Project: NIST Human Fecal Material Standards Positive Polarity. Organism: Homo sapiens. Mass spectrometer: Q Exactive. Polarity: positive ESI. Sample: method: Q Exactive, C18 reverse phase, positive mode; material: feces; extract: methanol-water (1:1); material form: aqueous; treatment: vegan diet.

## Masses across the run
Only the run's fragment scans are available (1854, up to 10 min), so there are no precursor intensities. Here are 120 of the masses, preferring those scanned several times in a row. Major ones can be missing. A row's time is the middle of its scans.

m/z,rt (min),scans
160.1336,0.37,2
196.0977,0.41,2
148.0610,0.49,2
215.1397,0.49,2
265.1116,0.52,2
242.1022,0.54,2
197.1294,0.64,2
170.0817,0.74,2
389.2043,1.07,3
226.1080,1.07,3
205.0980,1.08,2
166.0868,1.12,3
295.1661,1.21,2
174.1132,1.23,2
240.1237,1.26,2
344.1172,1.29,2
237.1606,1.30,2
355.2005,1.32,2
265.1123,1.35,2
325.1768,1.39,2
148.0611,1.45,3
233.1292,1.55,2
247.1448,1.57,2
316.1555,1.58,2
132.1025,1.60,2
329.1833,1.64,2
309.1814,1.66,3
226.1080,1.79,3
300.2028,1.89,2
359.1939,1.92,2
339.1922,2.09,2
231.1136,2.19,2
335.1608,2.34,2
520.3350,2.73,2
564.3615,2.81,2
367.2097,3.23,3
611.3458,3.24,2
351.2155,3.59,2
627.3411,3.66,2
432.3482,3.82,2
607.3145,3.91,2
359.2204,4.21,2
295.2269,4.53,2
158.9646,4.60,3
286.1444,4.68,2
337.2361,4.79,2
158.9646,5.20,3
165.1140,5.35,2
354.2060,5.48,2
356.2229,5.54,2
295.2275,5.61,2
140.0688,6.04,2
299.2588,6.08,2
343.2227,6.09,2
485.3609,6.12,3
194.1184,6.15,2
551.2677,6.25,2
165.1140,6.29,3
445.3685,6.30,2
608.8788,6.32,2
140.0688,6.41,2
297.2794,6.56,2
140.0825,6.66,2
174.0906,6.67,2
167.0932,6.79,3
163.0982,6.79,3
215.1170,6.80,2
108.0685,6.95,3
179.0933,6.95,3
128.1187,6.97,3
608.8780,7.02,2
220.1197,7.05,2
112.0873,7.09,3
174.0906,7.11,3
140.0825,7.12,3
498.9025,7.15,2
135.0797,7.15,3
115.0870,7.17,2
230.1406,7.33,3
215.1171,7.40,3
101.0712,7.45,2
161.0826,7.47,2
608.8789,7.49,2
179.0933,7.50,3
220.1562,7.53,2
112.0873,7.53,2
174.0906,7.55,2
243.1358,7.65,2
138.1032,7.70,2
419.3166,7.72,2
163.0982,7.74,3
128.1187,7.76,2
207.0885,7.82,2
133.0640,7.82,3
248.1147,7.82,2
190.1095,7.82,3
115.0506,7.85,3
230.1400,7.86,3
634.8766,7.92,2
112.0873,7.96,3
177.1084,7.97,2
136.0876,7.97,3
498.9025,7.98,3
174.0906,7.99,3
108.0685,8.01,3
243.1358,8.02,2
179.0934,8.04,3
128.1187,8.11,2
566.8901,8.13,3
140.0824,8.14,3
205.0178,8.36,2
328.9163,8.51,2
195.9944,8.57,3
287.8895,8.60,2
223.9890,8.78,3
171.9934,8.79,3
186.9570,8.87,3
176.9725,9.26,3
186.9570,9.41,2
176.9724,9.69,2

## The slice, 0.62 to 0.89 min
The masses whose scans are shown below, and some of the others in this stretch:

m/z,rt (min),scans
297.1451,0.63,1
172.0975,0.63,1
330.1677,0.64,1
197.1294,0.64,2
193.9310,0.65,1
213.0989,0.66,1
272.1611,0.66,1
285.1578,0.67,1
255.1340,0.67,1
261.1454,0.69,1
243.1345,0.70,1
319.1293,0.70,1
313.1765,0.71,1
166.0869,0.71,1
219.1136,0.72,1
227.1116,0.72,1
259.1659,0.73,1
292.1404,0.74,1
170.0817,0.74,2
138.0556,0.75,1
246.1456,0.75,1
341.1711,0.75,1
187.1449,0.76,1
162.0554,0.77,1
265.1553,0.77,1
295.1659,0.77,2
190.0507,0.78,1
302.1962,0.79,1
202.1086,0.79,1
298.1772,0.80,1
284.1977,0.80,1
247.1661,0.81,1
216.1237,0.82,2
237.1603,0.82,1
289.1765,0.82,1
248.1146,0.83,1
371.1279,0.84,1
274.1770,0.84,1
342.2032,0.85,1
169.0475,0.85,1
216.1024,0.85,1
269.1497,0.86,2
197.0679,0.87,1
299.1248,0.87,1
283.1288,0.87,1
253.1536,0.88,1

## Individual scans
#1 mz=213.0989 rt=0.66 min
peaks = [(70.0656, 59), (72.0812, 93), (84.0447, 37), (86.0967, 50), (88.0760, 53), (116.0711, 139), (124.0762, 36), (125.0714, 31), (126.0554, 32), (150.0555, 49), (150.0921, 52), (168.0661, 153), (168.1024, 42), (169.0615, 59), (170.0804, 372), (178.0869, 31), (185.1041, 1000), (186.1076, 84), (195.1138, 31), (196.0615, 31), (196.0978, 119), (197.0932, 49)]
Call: Ion C8H13N4O3+, likely [M+H]+ of C8H12N4O3; structure open.
Structure candidates for C8H12N4O3 [M+H]+, most likely first:
CN(C=O)c1c(N)n(C)c(=O)n(C)c1=O 0.48
none of these 0.52
Peaks:
70.0656 C4H8N+ (C4H5N3O3 lost)
72.0812 C4H10N+ (C4H3N3O3 lost)
86.0967 C5H12N+ (C3HN3O3 lost)
88.0760 C4H10NO+ (C4H3N3O2 lost)
116.0711 C5H10NO2+ (C3H3N3O lost)
169.0615 C7H9N2O3+ (CH4N2 lost)
170.0804 C6H10N4O2+•
185.1041 C7H13N4O2+ (CO lost)

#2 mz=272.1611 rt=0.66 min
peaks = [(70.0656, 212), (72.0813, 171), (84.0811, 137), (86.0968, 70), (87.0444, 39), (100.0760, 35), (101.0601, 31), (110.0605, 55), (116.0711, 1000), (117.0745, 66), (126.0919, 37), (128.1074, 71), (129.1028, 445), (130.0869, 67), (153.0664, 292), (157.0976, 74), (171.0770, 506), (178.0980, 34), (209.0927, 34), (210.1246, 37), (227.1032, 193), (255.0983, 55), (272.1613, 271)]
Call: Ion C12H22N3O4+, likely [M+H]+ of C12H21N3O4; structure open. Class: Carboxylic acids and derivatives.
Structure candidates for C12H21N3O4 [M+H]+, most likely first:
Gly-Val-Pro, CC(C)C(NC(=O)CN)C(=O)N1CCCC1C(=O)O 0.13
CCC(C)C(NC(N)=O)C(=O)N1CCCC1C(=O)O (in silico) 0.04
none of these 0.83
Peaks:
70.0656 C4H8N+
72.0813 C4H10N+
84.0811 C5H10N+ (C7H12N2O4 lost)
86.0968 C5H12N+ (C7H10N2O4 lost)
110.0605 C6H8NO+ (C6H14N2O3 lost)
116.0711 C5H10NO2+ (C7H12N2O2 lost)
128.1074 C7H14NO+ (C5H8N2O3 lost)
129.1028 C6H13N2O+ (C6H9NO3 lost)
130.0869 C6H12NO2+ (C6H10N2O2 lost)
153.0664 C7H9N2O2+ (C5H13NO2 lost)
157.0976 C7H13N2O2+ (C5H9NO2 lost)
171.0770 C7H11N2O3+ (C5H11NO lost)
227.1032 C10H15N2O4+ (C2H7N lost)
272.1613 precursor

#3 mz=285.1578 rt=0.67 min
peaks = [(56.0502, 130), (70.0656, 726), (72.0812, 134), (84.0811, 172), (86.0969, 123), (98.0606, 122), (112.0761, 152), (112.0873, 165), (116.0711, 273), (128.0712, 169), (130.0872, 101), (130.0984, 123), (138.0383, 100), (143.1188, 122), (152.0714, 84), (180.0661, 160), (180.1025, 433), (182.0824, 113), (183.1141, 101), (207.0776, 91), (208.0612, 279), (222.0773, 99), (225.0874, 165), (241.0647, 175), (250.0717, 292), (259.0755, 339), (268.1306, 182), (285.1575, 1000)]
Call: Precursor loses NH3 to 268.1306. By mass alone: 152.0714 C8H10NO2+, 143.1188 C7H15N2O+, 130.0984 C5H12N3O+, 130.0872 C6H12NO2+, 128.0712 C6H10NO2+, 116.0711 C5H10NO2+, 112.0873 C5H10N3+, 112.0761 C6H10NO+, 98.0606 C5H8NO+, 86.0969 C5H12N+, 84.0811 C5H10N+, 72.0812 C4H10N+, 70.0656 C4H8N+. Commonly read as 86.0969 (leucine or isoleucine immonium), 84.0811 (lysine or pipecolate immonium), 70.0656 (proline immonium), though other structures fit.

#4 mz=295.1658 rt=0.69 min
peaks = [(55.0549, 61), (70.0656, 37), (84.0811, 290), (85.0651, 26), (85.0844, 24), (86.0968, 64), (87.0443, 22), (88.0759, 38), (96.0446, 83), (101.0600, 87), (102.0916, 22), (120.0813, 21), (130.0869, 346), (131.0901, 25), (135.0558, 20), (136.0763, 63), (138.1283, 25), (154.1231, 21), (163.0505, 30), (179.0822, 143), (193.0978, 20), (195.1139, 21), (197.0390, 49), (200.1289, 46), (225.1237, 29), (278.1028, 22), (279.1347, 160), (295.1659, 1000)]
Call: The ion is C15H23N2O4+. Class: Carboxylic acids and derivatives.
Peaks:
55.0549 C4H7+
70.0656 C4H8N+
84.0811 C5H10N+
85.0651 C5H9O+
86.0968 C5H12N+
87.0443 C4H7O2+
88.0759 C4H10NO+
96.0446 C5H6NO+ (C10H17NO3 lost)
101.0600 C5H9O2+ (C10H14N2O2 lost)
102.0916 C5H12NO+ (C10H11NO3 lost)
120.0813 C8H10N+ (C7H13NO4 lost)
130.0869 C6H12NO2+ (C9H11NO2 lost)
135.0558 C7H7N2O+ (C8H16O3 lost)
136.0763 C8H10NO+ (C7H13NO3 lost)
138.1283 C9H16N+ (C6H7NO4 lost)
154.1231 C9H16NO+ (C6H7NO3 lost)
163.0505 C8H7N2O2+ (C7H16O2 lost)
179.0822 C9H11N2O2+ (C6H12O2 lost)
193.0978 C10H13N2O2+ (C5H10O2 lost)
195.1139 C10H15N2O2+ (C5H8O2 lost)
200.1289 C10H18NO3+ (C5H5NO lost)
225.1237 C11H17N2O3+ (C4H6O lost)
279.1347 C14H19N2O4+ (CH4 lost)
295.1659 precursor

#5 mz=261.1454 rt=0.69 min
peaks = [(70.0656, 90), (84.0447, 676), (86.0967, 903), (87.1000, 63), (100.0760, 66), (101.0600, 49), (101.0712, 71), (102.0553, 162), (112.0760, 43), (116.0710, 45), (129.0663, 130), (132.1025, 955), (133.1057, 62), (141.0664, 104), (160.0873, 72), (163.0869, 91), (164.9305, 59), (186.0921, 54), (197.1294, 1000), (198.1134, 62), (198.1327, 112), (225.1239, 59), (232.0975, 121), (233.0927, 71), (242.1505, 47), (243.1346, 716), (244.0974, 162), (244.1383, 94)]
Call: Ion C11H21N2O5+, likely [M+H]+ of C11H20N2O5; structure open. Class: Carboxylic acids and derivatives.
Structure candidates for C11H20N2O5 [M+H]+, most likely first:
glutamylisoleucine, CCC(C)C(NC(=O)C(N)CCC(=O)O)C(=O)O 0.43
Glu-Leu, CC(C)CC(NC(=O)C(N)CCC(=O)O)C(=O)O 0.03
gamma-Glu-Ile, CCC(C)C(NC(=O)CCC(N)C(=O)O)C(=O)O 0.03
none of these 0.51
Peaks:
70.0656 C4H8N+ (C7H13NO5 lost)
84.0447 C4H6NO+ (C7H15NO4 lost)
86.0967 C5H12N+ (C6H9NO5 lost)
100.0760 C5H10NO+ (C6H11NO4 lost)
101.0600 C5H9O2+ (C6H12N2O3 lost)
101.0712 C4H9N2O+ (C7H12O4 lost)
102.0553 C4H8NO2+ (C7H13NO3 lost)
112.0760 C6H10NO+ (C5H11NO4 lost)
116.0710 C5H10NO2+ (C6H11NO3 lost)
129.0663 C5H9N2O2+ (C6H12O3 lost)
132.1025 C6H14NO2+ (C5H7NO3 lost)
141.0664 C6H9N2O2+ (C5H12O3 lost)
163.0869 C9H11N2O+
197.1294 C10H17N2O2+ (CH2O2 + H2O lost)
198.1134 C10H16NO3+ (CH5NO2 lost)
225.1239 C11H17N2O3+ (2 H2O lost)
243.1346 C11H19N2O4+ (H2O lost)

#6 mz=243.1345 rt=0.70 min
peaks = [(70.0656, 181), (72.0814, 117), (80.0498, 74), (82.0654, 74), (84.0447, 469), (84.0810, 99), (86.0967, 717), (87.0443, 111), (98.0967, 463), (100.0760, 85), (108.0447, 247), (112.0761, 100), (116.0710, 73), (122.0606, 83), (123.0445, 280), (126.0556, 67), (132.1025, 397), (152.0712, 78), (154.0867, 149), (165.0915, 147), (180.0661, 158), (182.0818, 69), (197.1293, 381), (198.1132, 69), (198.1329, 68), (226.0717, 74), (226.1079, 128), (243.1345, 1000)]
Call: Appears at about the same time as scan 5, and together they fit one molecule, C11H20N2O5, as [M+H]+ there and [M+H-H2O]+ here. The ion is then C11H19N2O4+.
Peaks:
70.0656 C4H8N+ (C7H11NO4 lost)
72.0814 C4H10N+ (C7H9NO4 lost)
80.0498 C5H6N+ (C6H13NO4 lost)
82.0654 C5H8N+ (C6H11NO4 lost)
84.0447 C4H6NO+ (C7H13NO3 lost)
84.0810 C5H10N+ (C6H9NO4 lost)
86.0967 C5H12N+ (C6H7NO4 lost)
87.0443 C4H7O2+ (C7H12N2O2 lost)
98.0967 C6H12N+ (C5H7NO4 lost)
100.0760 C5H10NO+ (C6H9NO3 lost)
108.0447 C6H6NO+ (C5H13NO3 lost)
112.0761 C6H10NO+ (C5H9NO3 lost)
116.0710 C5H10NO2+ (C6H9NO2 lost)
122.0606 C7H8NO+ (C4H11NO3 lost)
123.0445 C7H7O2+ (C4H12N2O2 lost)
126.0556 C6H8NO2+ (C5H11NO2 lost)
132.1025 C6H14NO2+ (C5H5NO2 lost)
152.0712 C8H10NO2+ (C3H9NO2 lost)
154.0867 C8H12NO2+ (C3H7NO2 lost)
165.0915 C10H13O2+ (CH6N2O2 lost)
180.0661 C9H10NO3+
182.0818 C9H12NO3+ (C2H7NO lost)
197.1293 C10H17N2O2+ (CH2O2 lost)
198.1132 C10H16NO3+ (CH3NO lost)
226.1079 C11H16NO4+ (NH3 lost)
243.1345 precursor

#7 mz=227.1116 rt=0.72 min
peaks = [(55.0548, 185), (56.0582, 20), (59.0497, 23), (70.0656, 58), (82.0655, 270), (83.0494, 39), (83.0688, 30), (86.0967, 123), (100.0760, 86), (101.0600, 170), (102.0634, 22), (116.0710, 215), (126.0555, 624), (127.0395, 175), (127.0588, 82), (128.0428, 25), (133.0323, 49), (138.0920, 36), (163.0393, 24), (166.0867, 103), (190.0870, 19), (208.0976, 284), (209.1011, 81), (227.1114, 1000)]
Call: Ion C11H16NO4+, likely [M+H]+ of C11H15NO4; structure open. What was isolated is the M+1 isotope of that ion.

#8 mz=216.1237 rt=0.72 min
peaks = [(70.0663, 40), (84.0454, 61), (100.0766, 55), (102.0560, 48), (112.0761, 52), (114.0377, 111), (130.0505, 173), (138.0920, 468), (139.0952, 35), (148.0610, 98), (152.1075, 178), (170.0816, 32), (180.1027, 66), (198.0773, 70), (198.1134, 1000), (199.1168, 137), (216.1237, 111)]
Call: Ion C10H18NO4+, likely [M+H]+ of C10H17NO4; structure open.
Structure candidates for C10H17NO4 [M+H]+, most likely first:
2-(cyclopentylamino)pentanedioic acid, O=C(O)CCC(NC1CCCC1)C(=O)O 0.20
none of these 0.80
Peaks:
70.0663 C4H8N+ (C6H10O4 lost)
84.0454 C4H6NO+ (C6H12O3 lost)
100.0766 C5H10NO+ (C5H8O3 lost)
102.0560 C4H8NO2+ (C6H10O2 lost)
112.0761 C6H10NO+ (C4H8O3 lost)
130.0505 C5H8NO3+ (C5H10O lost)
138.0920 C8H12NO+ (C2H6O3 lost)
148.0610 C5H10NO4+ (C5H8 lost)
152.1075 C9H14NO+ (CH2O2 + H2O lost)
180.1027 C10H14NO2+ (2 H2O lost)
198.1134 C10H16NO3+ (H2O lost)
216.1237 precursor

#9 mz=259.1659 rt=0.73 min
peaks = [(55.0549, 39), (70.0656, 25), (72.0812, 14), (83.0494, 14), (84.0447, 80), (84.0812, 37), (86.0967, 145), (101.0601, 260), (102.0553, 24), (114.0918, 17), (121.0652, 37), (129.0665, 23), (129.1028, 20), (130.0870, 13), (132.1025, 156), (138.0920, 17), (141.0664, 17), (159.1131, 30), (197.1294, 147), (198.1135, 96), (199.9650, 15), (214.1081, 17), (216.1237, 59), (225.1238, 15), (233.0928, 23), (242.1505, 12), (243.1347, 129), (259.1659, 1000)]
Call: The ion is C12H23N2O4+. Class: Carboxylic acids and derivatives.
Peaks:
55.0549 C4H7+
70.0656 C4H8N+ (C8H15NO4 lost)
72.0812 C4H10N+ (C8H13NO4 lost)
83.0494 C5H7O+ (C7H16N2O3 lost)
84.0447 C4H6NO+ (C8H17NO3 lost)
84.0812 C5H10N+ (C7H13NO4 lost)
86.0967 C5H12N+ (C7H11NO4 lost)
101.0601 C5H9O2+ (C7H14N2O2 lost)
102.0553 C4H8NO2+ (C8H15NO2 lost)
114.0918 C6H12NO+ (C6H11NO3 lost)
121.0652 C8H9O+
129.0665 C5H9N2O2+ (C7H14O2 lost)
129.1028 C6H13N2O+ (C6H10O3 lost)
130.0870 C6H12NO2+ (C6H11NO2 lost)
132.1025 C6H14NO2+ (C6H9NO2 lost)
138.0920 C8H12NO+ (C4H11NO3 lost)
141.0664 C6H9N2O2+ (C6H14O2 lost)
159.1131 C7H15N2O2+ (C5H8O2 lost)
197.1294 C10H17N2O2+ (C2H6O2 lost)
198.1135 C10H16NO3+ (C2H7NO lost)
214.1081 C10H16NO4+ (C2H7N lost)
216.1237 C10H18NO4+ (C2H5N lost)
225.1238 C11H17N2O3+
243.1347 C11H19N2O4+ (CH4 lost)
259.1659 precursor

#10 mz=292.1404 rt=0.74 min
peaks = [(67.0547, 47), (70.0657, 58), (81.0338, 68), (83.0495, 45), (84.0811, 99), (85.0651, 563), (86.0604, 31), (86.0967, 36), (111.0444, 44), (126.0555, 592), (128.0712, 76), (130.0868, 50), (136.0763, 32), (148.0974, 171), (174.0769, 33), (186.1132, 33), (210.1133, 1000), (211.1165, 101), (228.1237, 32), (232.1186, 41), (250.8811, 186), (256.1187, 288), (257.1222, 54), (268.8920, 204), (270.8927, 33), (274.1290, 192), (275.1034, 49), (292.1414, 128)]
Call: Ion C12H22NO7+, likely [M+H]+ of C12H21NO7; structure open.
Peaks:
67.0547 C5H7+
70.0657 C4H8N+
81.0338 C5H5O+
83.0495 C5H7O+
84.0811 C5H10N+
85.0651 C5H9O+
111.0444 C6H7O2+ (C6H15NO5 lost)
126.0555 C6H8NO2+ (C6H14O5 lost)
128.0712 C6H10NO2+ (C6H12O5 lost)
130.0868 C6H12NO2+ (C6H10O5 lost)
148.0974 C6H14NO3+ (C6H8O4 lost)
210.1133 C11H16NO3+
232.1186 C10H18NO5+ (C2H4O2 lost)
256.1187 C12H18NO5+ (2 H2O lost)
274.1290 C12H20NO6+ (H2O lost)
292.1414 precursor

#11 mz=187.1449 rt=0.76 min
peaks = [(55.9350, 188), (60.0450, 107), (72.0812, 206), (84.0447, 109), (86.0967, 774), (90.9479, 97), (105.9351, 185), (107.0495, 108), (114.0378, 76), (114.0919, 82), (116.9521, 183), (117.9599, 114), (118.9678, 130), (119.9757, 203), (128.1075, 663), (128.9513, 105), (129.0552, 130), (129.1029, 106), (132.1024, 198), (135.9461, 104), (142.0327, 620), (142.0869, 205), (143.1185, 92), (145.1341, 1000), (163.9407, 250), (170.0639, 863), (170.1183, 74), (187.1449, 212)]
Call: N-(5-acetamidopentyl)acetamide, CC(=O)NCCCCCNC(C)=O; C9H18N2O2, [M+H]+. No standard was run. Class: Carboxylic acids and derivatives.
Structure candidates for C9H18N2O2 [M+H]+, most likely first:
N-(5-acetamidopentyl)acetamide, CC(=O)NCCCCCNC(C)=O 0.91
none of these 0.09
Peaks:
60.0450 C2H6NO+ (C7H13NO lost)
72.0812 C4H10N+ (C5H9NO2 lost)
84.0447 C4H6NO+ (C5H13NO lost)
86.0967 C5H12N+ (C4H7NO2 lost)
114.0919 C6H12NO+ (*CCCCNC(C)=O)
128.1075 C7H14NO+ (*CCCCCNC(C)=O)
129.1029 C6H13N2O+ (C3H6O lost)
132.1024 C6H14NO2+ (C3H5N lost)
142.0869 C7H12NO2+ (C2H7N lost)
143.1185 C7H15N2O+ (C2H4O lost)
145.1341 C7H17N2O+ (C2H2O lost)
170.1183 C9H16NO2+ (NH3 lost)
187.1449 precursor

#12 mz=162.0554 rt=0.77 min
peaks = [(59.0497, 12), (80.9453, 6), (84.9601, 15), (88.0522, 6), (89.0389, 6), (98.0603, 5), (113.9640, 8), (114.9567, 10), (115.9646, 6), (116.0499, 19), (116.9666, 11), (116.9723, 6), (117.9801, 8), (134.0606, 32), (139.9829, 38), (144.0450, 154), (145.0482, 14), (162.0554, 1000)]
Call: Ion C9H8NO2+, likely [M+H]+ of C9H7NO2; structure open.
Peaks:
116.0499 C8H6N+ (CH2O2 lost)
134.0606 C8H8NO+ (CO lost)
144.0450 C9H6NO+ (H2O lost)
162.0554 precursor

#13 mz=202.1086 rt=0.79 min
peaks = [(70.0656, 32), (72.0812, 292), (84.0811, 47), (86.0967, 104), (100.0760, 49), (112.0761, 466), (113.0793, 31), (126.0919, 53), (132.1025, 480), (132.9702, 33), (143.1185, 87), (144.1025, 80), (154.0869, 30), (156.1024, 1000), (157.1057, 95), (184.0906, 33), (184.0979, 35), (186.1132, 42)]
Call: Ion C9H16NO4+, likely [M+H]+ of C9H15NO4; structure open. Class: Carboxylic acids and derivatives.
Peaks:
72.0812 C4H10N+ (C5H6O4 lost)
84.0811 C5H10N+ (C4H6O4 lost)
86.0967 C5H12N+ (C4H4O4 lost)
100.0760 C5H10NO+ (C4H6O3 lost)
112.0761 C6H10NO+ (C3H6O3 lost)
126.0919 C7H12NO+ (C2H4O3 lost)
132.1025 C6H14NO2+ (C3H2O2 lost)
144.1025 C7H14NO2+ (C2H2O2 lost)
156.1024 C8H14NO2+ (CH2O2 lost)

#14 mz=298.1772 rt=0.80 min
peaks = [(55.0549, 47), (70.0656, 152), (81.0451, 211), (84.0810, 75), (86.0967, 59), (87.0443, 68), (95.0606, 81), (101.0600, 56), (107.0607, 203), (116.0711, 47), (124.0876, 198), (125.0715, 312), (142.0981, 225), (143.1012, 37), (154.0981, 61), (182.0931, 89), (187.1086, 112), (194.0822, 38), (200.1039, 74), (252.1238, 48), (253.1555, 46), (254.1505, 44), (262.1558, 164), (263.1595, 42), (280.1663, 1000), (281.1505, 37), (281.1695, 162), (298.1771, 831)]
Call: Ion C14H24N3O4+, likely [M+H]+ of C14H23N3O4; structure open. Class: Fatty Acyls.
Structure candidates for C14H23N3O4 [M+H]+, most likely first:
O=C(O)CCCCCCC(=O)NC(CO)Cc1cnc[nH]1 (in silico) 0.20
none of these 0.80
Peaks:
55.0549 C4H7+
70.0656 C4H8N+
81.0451 C4H5N2+
84.0810 C5H10N+
86.0967 C5H12N+
87.0443 C4H7O2+
95.0606 C5H7N2+
101.0600 C5H9O2+ (C9H15N3O2 lost)
107.0607 C6H7N2+ (C8H17NO4 lost)
116.0711 C5H10NO2+ (C9H14N2O2 lost)
124.0876 C6H10N3+ (C8H14O4 lost)
125.0715 C6H9N2O+ (C8H15NO3 lost)
142.0981 C6H12N3O+ (C8H12O3 lost)
154.0981 C7H12N3O+ (C7H12O3 lost)
182.0931 C8H12N3O2+ (C6H12O2 lost)
187.1086 C8H15N2O3+ (C6H9NO lost)
200.1039 C8H14N3O3+ (C6H10O lost)
252.1238 C13H18NO4+ (CH6N2 lost)
253.1555 C13H21N2O3+ (CH3NO lost)
254.1505 C12H20N3O3+ (C2H4O lost)
262.1558 C14H20N3O2+ (2 H2O lost)
280.1663 C14H22N3O3+ (H2O lost)
298.1771 precursor

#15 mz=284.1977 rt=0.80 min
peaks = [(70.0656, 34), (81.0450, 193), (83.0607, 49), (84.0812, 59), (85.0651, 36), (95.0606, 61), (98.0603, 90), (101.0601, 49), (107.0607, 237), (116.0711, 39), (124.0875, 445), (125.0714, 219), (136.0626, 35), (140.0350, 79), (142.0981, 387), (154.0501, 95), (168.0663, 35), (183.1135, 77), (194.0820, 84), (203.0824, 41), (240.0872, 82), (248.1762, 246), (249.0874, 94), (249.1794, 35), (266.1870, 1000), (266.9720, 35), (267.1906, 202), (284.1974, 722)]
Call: Ion C14H26N3O3+, likely [M+H]+ of C14H25N3O3; structure open.
Structure candidates for C14H25N3O3 [M+H]+, most likely first:
CCCCCC(O)CC(=O)NC(CO)Cc1cnc[nH]1 (in silico) 0.06
O=C(CCCCCCCO)NC(CO)Cc1cnc[nH]1 (in silico) 0.03
CCC(O)CCCCC(=O)NC(CO)Cc1cnc[nH]1 (in silico) 0.03
none of these 0.88
Peaks:
81.0450 C4H5N2+
83.0607 C4H7N2+
84.0812 C5H10N+
95.0606 C5H7N2+ (C9H19NO3 lost)
98.0603 C5H8NO+ (C9H18N2O2 lost)
101.0601 C5H9O2+ (C9H17N3O lost)
107.0607 C6H7N2+ (C8H19NO3 lost)
124.0875 C6H10N3+ (C8H16O3 lost)
125.0714 C6H9N2O+ (C8H17NO2 lost)
140.0350 C6H6NO3+ (C8H20N2 lost)
142.0981 C6H12N3O+ (C8H14O2 lost)
154.0501 C7H8NO3+ (C7H18N2 lost)
183.1135 C9H15N2O2+ (C5H11NO lost)
248.1762 C14H22N3O+ (2 H2O lost)
266.1870 C14H24N3O2+ (H2O lost)
284.1974 precursor

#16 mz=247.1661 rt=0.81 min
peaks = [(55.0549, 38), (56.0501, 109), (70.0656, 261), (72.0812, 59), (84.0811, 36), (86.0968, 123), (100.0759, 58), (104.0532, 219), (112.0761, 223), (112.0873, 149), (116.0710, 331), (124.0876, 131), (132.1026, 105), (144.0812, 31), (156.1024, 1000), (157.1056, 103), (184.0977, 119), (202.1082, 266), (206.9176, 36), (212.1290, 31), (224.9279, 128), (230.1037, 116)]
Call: The ion is C11H23N2O4+. Class: Carboxylic acids and derivatives.
Peaks:
56.0501 C3H6N+ (C8H17NO4 lost)
70.0656 C4H8N+ (C7H15NO4 lost)
72.0812 C4H10N+ (C7H13NO4 lost)
86.0968 C5H12N+ (C6H11NO4 lost)
100.0759 C5H10NO+ (C6H13NO3 lost)
112.0761 C6H10NO+ (C5H13NO3 lost)
116.0710 C5H10NO2+ (C6H13NO2 lost)
132.1026 C6H14NO2+ (C5H9NO2 lost)
156.1024 C8H14NO2+ (C3H9NO2 lost)
184.0977 C9H14NO3+
202.1082 C9H16NO4+ (C2H7N lost)

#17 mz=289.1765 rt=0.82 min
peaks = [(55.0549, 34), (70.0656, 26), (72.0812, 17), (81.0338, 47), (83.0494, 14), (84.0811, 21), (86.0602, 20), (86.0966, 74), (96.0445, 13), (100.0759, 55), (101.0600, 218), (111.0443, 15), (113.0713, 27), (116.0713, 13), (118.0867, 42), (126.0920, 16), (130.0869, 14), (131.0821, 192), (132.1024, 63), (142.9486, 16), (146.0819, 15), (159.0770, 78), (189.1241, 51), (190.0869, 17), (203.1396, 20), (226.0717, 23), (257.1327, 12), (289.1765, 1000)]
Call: The ion is C13H25N2O5+.
Peaks:
55.0549 C4H7+
70.0656 C4H8N+
72.0812 C4H10N+
81.0338 C5H5O+
83.0494 C5H7O+
84.0811 C5H10N+
86.0602 C4H8NO+
86.0966 C5H12N+
96.0445 C5H6NO+ (C8H19NO4 lost)
100.0759 C5H10NO+ (C8H15NO4 lost)
101.0600 C5H9O2+ (C8H16N2O3 lost)
111.0443 C6H7O2+ (C7H18N2O3 lost)
113.0713 C5H9N2O+ (C8H16O4 lost)
116.0713 C5H10NO2+ (C8H15NO3 lost)
118.0867 C5H12NO2+ (C8H13NO3 lost)
126.0920 C7H12NO+ (C6H13NO4 lost)
130.0869 C6H12NO2+ (C7H13NO3 lost)
131.0821 C5H11N2O2+ (C8H14O3 lost)
132.1024 C6H14NO2+ (C7H11NO3 lost)
146.0819 C6H12NO3+ (C7H13NO2 lost)
159.0770 C6H11N2O3+ (C7H14O2 lost)
189.1241 C8H17N2O3+ (C5H8O2 lost)
190.0869 C11H12NO2+
203.1396 C9H19N2O3+ (C4H6O2 lost)
289.1765 precursor

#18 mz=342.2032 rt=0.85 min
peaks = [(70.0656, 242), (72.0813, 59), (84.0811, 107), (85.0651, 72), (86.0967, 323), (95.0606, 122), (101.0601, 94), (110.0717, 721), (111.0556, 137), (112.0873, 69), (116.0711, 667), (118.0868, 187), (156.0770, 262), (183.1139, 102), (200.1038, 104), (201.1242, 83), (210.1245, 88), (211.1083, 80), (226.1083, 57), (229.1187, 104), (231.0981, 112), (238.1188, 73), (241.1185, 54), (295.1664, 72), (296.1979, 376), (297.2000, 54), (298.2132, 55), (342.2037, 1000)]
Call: Ion C16H28N3O5+, likely [M+H]+ of C16H27N3O5; structure open.
Peaks:
70.0656 C4H8N+
72.0813 C4H10N+
84.0811 C5H10N+
85.0651 C5H9O+
86.0967 C5H12N+
95.0606 C5H7N2+
101.0601 C5H9O2+
110.0717 C5H8N3+
111.0556 C5H7N2O+
112.0873 C5H10N3+
116.0711 C5H10NO2+
118.0868 C5H12NO2+
156.0770 C6H10N3O2+ (C10H18O3 lost)
183.1139 C9H15N2O2+ (C7H13NO3 lost)
200.1038 C8H14N3O3+ (C8H14O2 lost)
201.1242 C9H17N2O3+ (C7H11NO2 lost)
210.1245 C10H16N3O2+ (C6H12O3 lost)
211.1083 C10H15N2O3+ (C6H13NO2 lost)
226.1083 C11H16NO4+ (C5H12N2O lost)
229.1187 C10H17N2O4+ (C6H11NO lost)
231.0981 C9H15N2O5+ (C7H13N lost)
238.1188 C11H16N3O3+ (C5H12O2 lost)
241.1185 C11H17N2O4+ (C5H11NO lost)
295.1664 C15H23N2O4+ (CH5NO lost)
296.1979 C15H26N3O3+ (CH2O2 lost)
298.2132 C15H28N3O3+ (CO2 lost)
342.2037 precursor

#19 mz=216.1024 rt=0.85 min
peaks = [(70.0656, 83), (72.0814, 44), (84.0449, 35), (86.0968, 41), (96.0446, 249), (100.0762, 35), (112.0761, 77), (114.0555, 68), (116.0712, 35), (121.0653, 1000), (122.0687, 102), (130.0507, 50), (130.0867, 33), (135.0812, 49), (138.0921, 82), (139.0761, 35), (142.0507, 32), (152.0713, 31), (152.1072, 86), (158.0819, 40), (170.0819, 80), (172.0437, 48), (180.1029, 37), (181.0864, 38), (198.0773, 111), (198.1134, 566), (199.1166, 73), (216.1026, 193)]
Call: Ion formula probably C13H14NO2+.
Peaks:
70.0656 C4H8N+ (C9H6O2 lost)
96.0446 C5H6NO+ (C8H8O lost)
112.0761 C6H10NO+ (C7H4O lost)
114.0555 C5H8NO2+ (C8H6 lost)
121.0653 C8H9O+ (C5H5NO lost)
135.0812 C9H11O+ (C4H3NO lost)
216.1026 precursor

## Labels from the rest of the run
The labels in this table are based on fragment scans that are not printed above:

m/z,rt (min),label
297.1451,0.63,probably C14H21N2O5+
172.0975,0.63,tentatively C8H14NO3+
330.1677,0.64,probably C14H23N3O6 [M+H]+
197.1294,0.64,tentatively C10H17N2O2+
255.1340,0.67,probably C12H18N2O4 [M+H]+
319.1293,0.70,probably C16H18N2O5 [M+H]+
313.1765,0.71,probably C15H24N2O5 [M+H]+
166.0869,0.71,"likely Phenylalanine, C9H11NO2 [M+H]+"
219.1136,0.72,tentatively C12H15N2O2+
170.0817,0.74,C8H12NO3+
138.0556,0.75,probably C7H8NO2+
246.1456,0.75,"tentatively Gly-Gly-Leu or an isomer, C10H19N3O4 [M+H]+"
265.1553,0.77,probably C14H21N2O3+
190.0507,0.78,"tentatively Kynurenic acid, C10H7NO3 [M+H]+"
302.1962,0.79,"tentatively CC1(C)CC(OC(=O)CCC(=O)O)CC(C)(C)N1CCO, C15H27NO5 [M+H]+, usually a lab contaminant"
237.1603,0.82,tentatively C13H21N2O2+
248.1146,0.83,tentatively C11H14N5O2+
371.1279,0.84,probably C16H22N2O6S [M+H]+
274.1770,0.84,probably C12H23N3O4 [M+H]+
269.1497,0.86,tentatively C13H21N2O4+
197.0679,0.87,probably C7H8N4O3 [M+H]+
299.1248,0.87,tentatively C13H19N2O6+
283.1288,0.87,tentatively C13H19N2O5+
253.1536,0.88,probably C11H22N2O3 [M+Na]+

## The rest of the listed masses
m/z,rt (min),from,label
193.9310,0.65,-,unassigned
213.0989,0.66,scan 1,probably C8H12N4O3 [M+H]+
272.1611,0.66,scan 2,probably C12H21N3O4 [M+H]+
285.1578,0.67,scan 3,unassigned
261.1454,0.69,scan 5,probably C11H20N2O5 [M+H]+
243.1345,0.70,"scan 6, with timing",probably [M+H-H2O]+ of the molecule that gives 261.1454 (C11H20N2O5)
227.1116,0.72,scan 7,perhaps an isotope peak of C11H16NO4+
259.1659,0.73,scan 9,C12H23N2O4+
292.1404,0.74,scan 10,probably C12H21NO7 [M+H]+
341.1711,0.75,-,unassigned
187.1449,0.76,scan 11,"N-(5-acetamidopentyl)acetamide, C9H18N2O2 [M+H]+"
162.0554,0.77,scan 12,probably C9H7NO2 [M+H]+
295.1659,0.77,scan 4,C15H23N2O4+
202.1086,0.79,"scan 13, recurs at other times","probably C9H15NO4 [M+H]+ (perhaps background, or a peak's tail)"
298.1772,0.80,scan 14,probably C14H23N3O4 [M+H]+
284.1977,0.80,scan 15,probably C14H25N3O3 [M+H]+
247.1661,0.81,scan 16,C11H23N2O4+
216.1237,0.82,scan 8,probably C10H17NO4 [M+H]+
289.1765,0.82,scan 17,C13H25N2O5+
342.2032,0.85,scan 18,probably C16H27N3O5 [M+H]+
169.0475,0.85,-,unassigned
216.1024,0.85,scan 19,tentatively C13H14NO2+

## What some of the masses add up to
- At 0.69 min, 2 masses probably come from one molecule, C11H20N2O5: 261.1454 [M+H]+ and 243.1345 [M+H-H2O]+.